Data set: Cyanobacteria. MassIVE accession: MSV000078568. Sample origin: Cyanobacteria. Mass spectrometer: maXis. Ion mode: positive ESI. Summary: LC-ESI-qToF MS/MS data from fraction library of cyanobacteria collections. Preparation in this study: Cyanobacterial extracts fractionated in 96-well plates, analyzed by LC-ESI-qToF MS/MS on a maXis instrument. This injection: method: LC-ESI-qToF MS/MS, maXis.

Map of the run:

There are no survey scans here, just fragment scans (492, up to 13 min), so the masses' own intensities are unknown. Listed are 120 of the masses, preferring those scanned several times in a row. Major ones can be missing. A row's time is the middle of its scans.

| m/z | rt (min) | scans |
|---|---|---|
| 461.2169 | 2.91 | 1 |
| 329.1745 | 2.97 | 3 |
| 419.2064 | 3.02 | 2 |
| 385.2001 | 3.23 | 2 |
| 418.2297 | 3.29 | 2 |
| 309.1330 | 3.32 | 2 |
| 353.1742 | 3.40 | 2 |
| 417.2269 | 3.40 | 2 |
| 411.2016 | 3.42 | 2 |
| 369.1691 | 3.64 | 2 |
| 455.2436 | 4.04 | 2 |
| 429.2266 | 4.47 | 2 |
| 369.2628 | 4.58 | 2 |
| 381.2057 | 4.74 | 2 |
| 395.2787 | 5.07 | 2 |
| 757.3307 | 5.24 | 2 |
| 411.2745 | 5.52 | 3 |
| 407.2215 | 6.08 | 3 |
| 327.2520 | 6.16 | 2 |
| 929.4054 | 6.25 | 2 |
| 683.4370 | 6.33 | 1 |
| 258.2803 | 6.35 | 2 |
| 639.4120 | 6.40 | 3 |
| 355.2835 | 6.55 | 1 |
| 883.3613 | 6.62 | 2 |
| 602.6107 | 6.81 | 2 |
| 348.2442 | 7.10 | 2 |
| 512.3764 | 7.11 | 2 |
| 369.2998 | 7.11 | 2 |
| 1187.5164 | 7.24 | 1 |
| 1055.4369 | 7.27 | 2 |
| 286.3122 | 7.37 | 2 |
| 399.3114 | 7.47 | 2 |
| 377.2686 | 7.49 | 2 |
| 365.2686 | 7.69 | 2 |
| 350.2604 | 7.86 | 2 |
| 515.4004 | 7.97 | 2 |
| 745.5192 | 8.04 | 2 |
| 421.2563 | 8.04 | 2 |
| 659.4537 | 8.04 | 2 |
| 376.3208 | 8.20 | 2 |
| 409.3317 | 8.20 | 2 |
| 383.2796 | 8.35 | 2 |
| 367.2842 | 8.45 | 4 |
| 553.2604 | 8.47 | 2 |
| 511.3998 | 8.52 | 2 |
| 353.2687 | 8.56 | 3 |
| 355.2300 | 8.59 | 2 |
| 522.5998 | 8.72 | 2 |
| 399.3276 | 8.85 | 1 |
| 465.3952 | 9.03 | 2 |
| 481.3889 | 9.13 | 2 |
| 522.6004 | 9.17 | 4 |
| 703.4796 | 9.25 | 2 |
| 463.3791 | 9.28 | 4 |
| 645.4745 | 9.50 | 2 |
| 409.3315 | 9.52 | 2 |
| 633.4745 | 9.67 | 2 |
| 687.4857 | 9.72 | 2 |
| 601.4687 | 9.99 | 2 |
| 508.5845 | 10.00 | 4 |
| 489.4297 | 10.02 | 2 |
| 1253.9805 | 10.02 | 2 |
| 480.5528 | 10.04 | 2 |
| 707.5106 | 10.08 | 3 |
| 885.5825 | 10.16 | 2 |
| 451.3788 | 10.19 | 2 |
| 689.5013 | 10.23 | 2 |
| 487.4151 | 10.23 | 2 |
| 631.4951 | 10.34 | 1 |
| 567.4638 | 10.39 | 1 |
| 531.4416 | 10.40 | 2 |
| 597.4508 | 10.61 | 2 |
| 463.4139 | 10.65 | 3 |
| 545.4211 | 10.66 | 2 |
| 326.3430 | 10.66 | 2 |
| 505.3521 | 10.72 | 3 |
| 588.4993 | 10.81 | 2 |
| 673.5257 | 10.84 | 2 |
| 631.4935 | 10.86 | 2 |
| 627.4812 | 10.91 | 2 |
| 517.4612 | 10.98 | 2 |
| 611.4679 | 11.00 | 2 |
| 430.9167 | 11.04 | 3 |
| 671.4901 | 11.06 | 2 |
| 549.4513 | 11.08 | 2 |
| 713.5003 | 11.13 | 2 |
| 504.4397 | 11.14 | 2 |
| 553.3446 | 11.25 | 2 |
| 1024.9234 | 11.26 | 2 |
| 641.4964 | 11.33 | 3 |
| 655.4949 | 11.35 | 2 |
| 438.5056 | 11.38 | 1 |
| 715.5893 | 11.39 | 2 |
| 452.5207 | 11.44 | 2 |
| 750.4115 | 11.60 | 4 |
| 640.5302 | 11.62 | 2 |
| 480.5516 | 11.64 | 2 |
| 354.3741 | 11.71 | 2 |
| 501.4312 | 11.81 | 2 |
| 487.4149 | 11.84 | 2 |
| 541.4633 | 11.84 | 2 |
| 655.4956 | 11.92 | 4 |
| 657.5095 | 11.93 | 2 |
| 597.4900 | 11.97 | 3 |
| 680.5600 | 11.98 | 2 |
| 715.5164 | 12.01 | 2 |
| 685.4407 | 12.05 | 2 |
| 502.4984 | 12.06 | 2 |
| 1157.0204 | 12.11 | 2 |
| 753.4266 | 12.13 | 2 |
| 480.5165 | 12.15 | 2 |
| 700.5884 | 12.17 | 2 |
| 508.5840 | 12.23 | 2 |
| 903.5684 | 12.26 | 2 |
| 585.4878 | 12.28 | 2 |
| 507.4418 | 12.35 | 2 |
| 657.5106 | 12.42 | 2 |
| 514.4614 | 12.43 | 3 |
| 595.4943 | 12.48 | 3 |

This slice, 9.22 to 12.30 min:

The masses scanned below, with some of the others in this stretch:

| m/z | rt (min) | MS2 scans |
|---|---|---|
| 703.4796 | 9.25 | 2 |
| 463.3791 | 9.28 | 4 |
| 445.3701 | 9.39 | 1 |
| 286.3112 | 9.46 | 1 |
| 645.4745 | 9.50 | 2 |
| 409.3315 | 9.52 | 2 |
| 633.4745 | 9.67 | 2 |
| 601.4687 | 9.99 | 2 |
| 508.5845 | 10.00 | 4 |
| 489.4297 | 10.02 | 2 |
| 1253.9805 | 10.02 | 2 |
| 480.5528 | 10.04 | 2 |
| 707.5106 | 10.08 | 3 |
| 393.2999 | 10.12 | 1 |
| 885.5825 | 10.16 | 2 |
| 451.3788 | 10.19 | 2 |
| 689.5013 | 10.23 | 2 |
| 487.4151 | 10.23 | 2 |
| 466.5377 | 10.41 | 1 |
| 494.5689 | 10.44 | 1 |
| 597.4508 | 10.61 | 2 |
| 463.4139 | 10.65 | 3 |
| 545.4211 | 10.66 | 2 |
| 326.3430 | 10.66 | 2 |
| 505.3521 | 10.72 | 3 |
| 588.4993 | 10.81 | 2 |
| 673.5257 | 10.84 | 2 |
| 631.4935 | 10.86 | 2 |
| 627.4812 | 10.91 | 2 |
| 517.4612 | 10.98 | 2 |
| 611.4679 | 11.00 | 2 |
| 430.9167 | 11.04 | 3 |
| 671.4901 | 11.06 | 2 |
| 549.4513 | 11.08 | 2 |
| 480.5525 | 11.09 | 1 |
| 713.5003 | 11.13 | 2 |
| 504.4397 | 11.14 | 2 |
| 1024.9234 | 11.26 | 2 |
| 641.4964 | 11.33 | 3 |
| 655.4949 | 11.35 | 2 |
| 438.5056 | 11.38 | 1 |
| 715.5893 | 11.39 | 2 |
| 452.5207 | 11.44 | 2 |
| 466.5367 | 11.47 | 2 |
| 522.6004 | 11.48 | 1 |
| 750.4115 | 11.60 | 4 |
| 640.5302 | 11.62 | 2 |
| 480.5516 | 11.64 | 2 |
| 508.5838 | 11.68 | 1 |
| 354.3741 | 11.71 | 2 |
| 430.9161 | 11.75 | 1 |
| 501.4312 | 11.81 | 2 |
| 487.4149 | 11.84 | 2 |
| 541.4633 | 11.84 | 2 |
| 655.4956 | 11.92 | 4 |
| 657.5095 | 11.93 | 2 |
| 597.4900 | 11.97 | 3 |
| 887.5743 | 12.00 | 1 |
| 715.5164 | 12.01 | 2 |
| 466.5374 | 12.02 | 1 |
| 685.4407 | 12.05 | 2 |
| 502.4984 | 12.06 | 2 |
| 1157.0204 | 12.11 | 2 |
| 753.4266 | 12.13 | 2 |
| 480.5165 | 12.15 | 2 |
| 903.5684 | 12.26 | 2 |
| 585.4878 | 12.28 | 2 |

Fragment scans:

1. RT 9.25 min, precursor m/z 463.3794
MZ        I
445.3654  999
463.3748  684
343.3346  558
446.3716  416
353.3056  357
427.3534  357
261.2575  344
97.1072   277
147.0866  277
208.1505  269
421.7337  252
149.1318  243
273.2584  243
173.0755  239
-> Tentative composition C29H51O4+. Some main peaks are unassigned, so the spectrum may be mixed.

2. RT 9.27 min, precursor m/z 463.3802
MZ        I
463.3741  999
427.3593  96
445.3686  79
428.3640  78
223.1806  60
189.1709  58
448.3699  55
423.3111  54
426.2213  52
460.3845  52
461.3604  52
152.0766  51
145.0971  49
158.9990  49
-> Tentative composition C29H51O4+. A better scan would help confirm this.

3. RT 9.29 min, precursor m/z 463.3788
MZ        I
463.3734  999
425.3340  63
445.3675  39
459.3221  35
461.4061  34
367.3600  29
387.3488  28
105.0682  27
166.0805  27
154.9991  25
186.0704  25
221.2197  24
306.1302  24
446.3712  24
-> Tentative composition C29H51O4+. A better scan would help confirm this.

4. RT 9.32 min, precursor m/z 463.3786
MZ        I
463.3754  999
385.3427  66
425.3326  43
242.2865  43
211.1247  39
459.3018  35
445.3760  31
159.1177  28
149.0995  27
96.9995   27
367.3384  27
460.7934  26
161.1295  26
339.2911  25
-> Tentative composition C29H51O4+. A better scan would help confirm this.

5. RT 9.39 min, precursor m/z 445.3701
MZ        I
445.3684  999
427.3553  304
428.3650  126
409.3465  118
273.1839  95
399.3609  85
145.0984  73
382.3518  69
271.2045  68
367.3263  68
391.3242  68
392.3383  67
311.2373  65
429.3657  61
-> Tentative composition C29H49O3+.

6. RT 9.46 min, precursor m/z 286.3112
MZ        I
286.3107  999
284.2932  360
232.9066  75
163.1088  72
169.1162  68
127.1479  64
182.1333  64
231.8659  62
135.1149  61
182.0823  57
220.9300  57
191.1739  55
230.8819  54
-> The ion is C18H40NO+. A better scan would help confirm this.

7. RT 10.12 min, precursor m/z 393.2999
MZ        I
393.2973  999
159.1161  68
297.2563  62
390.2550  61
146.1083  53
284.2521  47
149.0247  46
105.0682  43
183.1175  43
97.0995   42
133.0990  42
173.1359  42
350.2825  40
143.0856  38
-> Tentative composition C22H42NaO4+. A better scan would help confirm this.

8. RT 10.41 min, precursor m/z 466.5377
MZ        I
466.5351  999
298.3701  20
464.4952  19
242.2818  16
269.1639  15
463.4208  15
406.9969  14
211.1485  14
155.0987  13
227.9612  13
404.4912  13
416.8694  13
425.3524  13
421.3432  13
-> Tentative composition C32H68N+. A better scan would help confirm this.

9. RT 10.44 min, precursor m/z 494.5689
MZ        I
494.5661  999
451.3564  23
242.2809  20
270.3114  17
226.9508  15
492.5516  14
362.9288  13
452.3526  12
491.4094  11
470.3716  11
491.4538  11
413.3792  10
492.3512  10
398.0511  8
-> Tentative composition C34H72N+. A better scan would help confirm this.

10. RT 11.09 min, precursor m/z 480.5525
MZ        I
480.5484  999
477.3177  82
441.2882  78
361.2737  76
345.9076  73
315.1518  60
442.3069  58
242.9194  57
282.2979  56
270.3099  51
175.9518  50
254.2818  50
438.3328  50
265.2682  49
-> Tentative composition C33H70N+. A better scan would help confirm this.

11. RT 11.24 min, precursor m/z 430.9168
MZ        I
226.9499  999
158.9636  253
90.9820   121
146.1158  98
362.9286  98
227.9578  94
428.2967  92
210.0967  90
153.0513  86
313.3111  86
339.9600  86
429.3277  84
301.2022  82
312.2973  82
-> Reads as salt cluster ion.

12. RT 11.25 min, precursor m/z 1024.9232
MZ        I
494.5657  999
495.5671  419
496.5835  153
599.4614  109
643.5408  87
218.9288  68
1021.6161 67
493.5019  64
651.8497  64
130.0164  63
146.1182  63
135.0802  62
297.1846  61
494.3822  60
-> Tentative composition C66H122NO6+. A better scan would help confirm this.
Peaks: 599.4614 = C38H63O5+; 494.5657 = C34H72N+; 493.5019 = C33H65O2+; 297.1846 = C20H25O2+; 135.0802 = C9H11O+

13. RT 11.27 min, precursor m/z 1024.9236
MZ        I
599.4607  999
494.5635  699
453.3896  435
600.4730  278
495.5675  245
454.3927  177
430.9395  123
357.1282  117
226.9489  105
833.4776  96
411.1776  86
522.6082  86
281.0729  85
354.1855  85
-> Tentative composition C66H122NO6+.
Peaks: 599.4607 = C38H63O5+; 494.5635 = C34H72N+; 453.3896 = C28H53O4+

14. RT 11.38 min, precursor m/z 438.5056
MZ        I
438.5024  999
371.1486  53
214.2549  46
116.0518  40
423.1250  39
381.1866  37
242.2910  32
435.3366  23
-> Tentative composition C30H64N+. A better scan would help confirm this.

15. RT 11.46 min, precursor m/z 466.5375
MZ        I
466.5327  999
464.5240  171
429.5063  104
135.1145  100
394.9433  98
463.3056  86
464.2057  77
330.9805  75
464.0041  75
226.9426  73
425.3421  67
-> Tentative composition C32H68N+. A better scan would help confirm this.

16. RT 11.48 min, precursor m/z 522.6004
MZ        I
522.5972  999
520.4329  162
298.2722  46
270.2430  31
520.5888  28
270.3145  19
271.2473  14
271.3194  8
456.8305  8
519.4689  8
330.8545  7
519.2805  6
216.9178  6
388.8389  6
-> Tentative composition C36H76N+. A better scan would help confirm this.

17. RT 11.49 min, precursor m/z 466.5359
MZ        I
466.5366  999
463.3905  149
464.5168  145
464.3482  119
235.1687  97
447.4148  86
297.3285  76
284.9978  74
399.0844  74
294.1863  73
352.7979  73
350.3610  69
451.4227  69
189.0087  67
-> Tentative composition C32H68N+. A better scan would help confirm this.

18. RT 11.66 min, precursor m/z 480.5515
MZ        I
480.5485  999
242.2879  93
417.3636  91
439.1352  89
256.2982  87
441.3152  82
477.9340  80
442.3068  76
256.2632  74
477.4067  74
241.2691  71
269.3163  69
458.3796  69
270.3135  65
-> Tentative composition C33H70N+. A better scan would help confirm this.

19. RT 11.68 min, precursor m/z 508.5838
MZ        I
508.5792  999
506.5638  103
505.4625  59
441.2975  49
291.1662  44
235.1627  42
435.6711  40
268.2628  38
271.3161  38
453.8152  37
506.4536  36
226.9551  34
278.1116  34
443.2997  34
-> Tentative composition C35H74N+. A better scan would help confirm this.

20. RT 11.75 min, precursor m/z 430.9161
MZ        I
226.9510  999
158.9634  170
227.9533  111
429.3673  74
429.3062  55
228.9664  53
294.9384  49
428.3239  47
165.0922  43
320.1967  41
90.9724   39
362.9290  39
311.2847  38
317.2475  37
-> Reads as salt cluster ion.

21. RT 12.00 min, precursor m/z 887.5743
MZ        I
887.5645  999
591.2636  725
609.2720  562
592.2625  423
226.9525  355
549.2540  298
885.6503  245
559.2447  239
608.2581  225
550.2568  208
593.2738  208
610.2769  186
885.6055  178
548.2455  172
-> Tentative composition C55H75N4O6+.
Peaks: 887.5645 = C55H75N4O6+ (precursor); 609.2720 = C35H37N4O6+; 593.2738 = C35H37N4O5+; 592.2625 = C37H38NO6+; 591.2636 = C35H35N4O5+; 559.2447 = C37H35O5+; 550.2568 = C35H36NO5+; 549.2540 = C33H33N4O4+; 548.2455 = C35H34NO5+
Structure candidates for C55H74N4O6 [M+H]+, most likely first: Bacteriochlorophyll B, CC=C1c2cc3[nH]c4c(c3C)C(=O)C(C(=O)OC)c4c3nc(cc4[nH]c(cc(n2)C1C)c(C(C)=O)c4C)C(C)C3CCC(=O)OCC=C(C)CCCC(C)CCCC(C)CCCC(C)C: 0.38; not listed: 0.62

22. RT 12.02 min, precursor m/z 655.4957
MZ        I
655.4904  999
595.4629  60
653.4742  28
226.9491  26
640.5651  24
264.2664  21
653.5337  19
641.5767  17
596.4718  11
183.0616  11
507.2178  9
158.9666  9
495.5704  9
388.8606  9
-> Tentative composition C39H68NaO6+.

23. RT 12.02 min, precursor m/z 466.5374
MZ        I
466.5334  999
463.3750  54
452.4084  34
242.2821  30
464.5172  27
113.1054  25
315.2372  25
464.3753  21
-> Tentative composition C32H68N+. A better scan would help confirm this.

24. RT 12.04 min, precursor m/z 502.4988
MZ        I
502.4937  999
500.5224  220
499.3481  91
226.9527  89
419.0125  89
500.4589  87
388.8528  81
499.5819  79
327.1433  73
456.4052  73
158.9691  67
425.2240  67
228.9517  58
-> Tentative composition C32H65NNaO+. This ion alone may not settle the call.

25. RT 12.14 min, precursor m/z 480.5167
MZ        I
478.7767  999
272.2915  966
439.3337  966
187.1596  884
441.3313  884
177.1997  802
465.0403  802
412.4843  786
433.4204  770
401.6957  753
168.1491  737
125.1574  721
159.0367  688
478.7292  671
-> Tentative composition C32H66NO+. A better scan would help confirm this.

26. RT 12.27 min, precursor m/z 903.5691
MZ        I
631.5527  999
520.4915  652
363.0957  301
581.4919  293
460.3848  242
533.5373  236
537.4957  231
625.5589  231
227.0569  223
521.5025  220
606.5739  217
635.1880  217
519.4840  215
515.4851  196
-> Tentative composition C55H75N4O7+. A better scan would help confirm this.

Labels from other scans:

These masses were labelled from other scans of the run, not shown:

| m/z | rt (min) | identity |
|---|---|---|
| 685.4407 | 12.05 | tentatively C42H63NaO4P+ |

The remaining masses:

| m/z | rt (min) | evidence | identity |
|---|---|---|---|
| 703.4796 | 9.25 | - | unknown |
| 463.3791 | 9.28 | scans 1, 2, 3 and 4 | tentatively C29H51O4+ (the spectrum may be mixed) |
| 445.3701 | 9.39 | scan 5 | tentatively C29H49O3+ |
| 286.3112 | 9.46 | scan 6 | probably C18H40NO+ |
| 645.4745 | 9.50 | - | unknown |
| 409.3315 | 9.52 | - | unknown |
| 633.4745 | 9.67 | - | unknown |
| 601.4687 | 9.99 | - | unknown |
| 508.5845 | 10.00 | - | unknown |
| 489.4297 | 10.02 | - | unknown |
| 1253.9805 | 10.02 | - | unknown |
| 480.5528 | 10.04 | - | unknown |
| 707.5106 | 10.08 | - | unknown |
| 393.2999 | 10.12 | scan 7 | tentatively C22H42NaO4+ |
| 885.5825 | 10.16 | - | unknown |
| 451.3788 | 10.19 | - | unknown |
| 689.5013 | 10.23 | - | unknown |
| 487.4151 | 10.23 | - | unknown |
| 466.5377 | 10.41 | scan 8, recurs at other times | tentatively C32H68N+ (perhaps background, or a peak's tail) |
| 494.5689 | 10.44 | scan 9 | tentatively C34H72N+ |
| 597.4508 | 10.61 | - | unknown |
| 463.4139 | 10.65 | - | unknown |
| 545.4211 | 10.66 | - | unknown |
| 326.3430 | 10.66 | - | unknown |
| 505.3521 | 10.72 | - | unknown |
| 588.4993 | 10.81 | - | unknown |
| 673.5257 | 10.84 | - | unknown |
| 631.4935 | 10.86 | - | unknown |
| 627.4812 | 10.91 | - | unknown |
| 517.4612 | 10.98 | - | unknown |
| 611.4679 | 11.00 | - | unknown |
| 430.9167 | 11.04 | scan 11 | probably a salt cluster ion |
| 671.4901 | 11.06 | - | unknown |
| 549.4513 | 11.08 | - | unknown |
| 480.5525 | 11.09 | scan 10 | tentatively C33H70N+ |
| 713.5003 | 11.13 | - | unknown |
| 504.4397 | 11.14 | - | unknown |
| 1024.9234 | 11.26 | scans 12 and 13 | tentatively C66H122NO6+ |
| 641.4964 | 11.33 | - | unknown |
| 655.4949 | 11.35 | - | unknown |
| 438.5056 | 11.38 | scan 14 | tentatively C30H64N+ |
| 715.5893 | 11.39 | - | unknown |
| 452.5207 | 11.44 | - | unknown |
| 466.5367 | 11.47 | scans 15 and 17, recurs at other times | tentatively C32H68N+ (perhaps background, or a peak's tail) |
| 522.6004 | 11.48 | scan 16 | tentatively C36H76N+ |
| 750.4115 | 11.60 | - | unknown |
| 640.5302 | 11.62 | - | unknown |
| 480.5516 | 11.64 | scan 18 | tentatively C33H70N+ |
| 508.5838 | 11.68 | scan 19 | tentatively C35H74N+ |
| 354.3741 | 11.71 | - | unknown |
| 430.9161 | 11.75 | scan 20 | probably a salt cluster ion |
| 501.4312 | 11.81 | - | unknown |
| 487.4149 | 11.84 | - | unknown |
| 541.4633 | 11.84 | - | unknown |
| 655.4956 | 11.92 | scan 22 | tentatively C39H68NaO6+ |
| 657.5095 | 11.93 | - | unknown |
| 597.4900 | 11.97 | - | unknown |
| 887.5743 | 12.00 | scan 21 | tentatively C55H75N4O6+ |
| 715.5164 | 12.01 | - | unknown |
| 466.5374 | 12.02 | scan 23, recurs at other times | tentatively C32H68N+ (perhaps background, or a peak's tail) |
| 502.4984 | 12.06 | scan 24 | tentatively C32H65NNaO+ |
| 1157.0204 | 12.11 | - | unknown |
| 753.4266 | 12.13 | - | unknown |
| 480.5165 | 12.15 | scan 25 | tentatively C32H66NO+ |
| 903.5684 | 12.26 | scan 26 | tentatively C55H75N4O7+ |
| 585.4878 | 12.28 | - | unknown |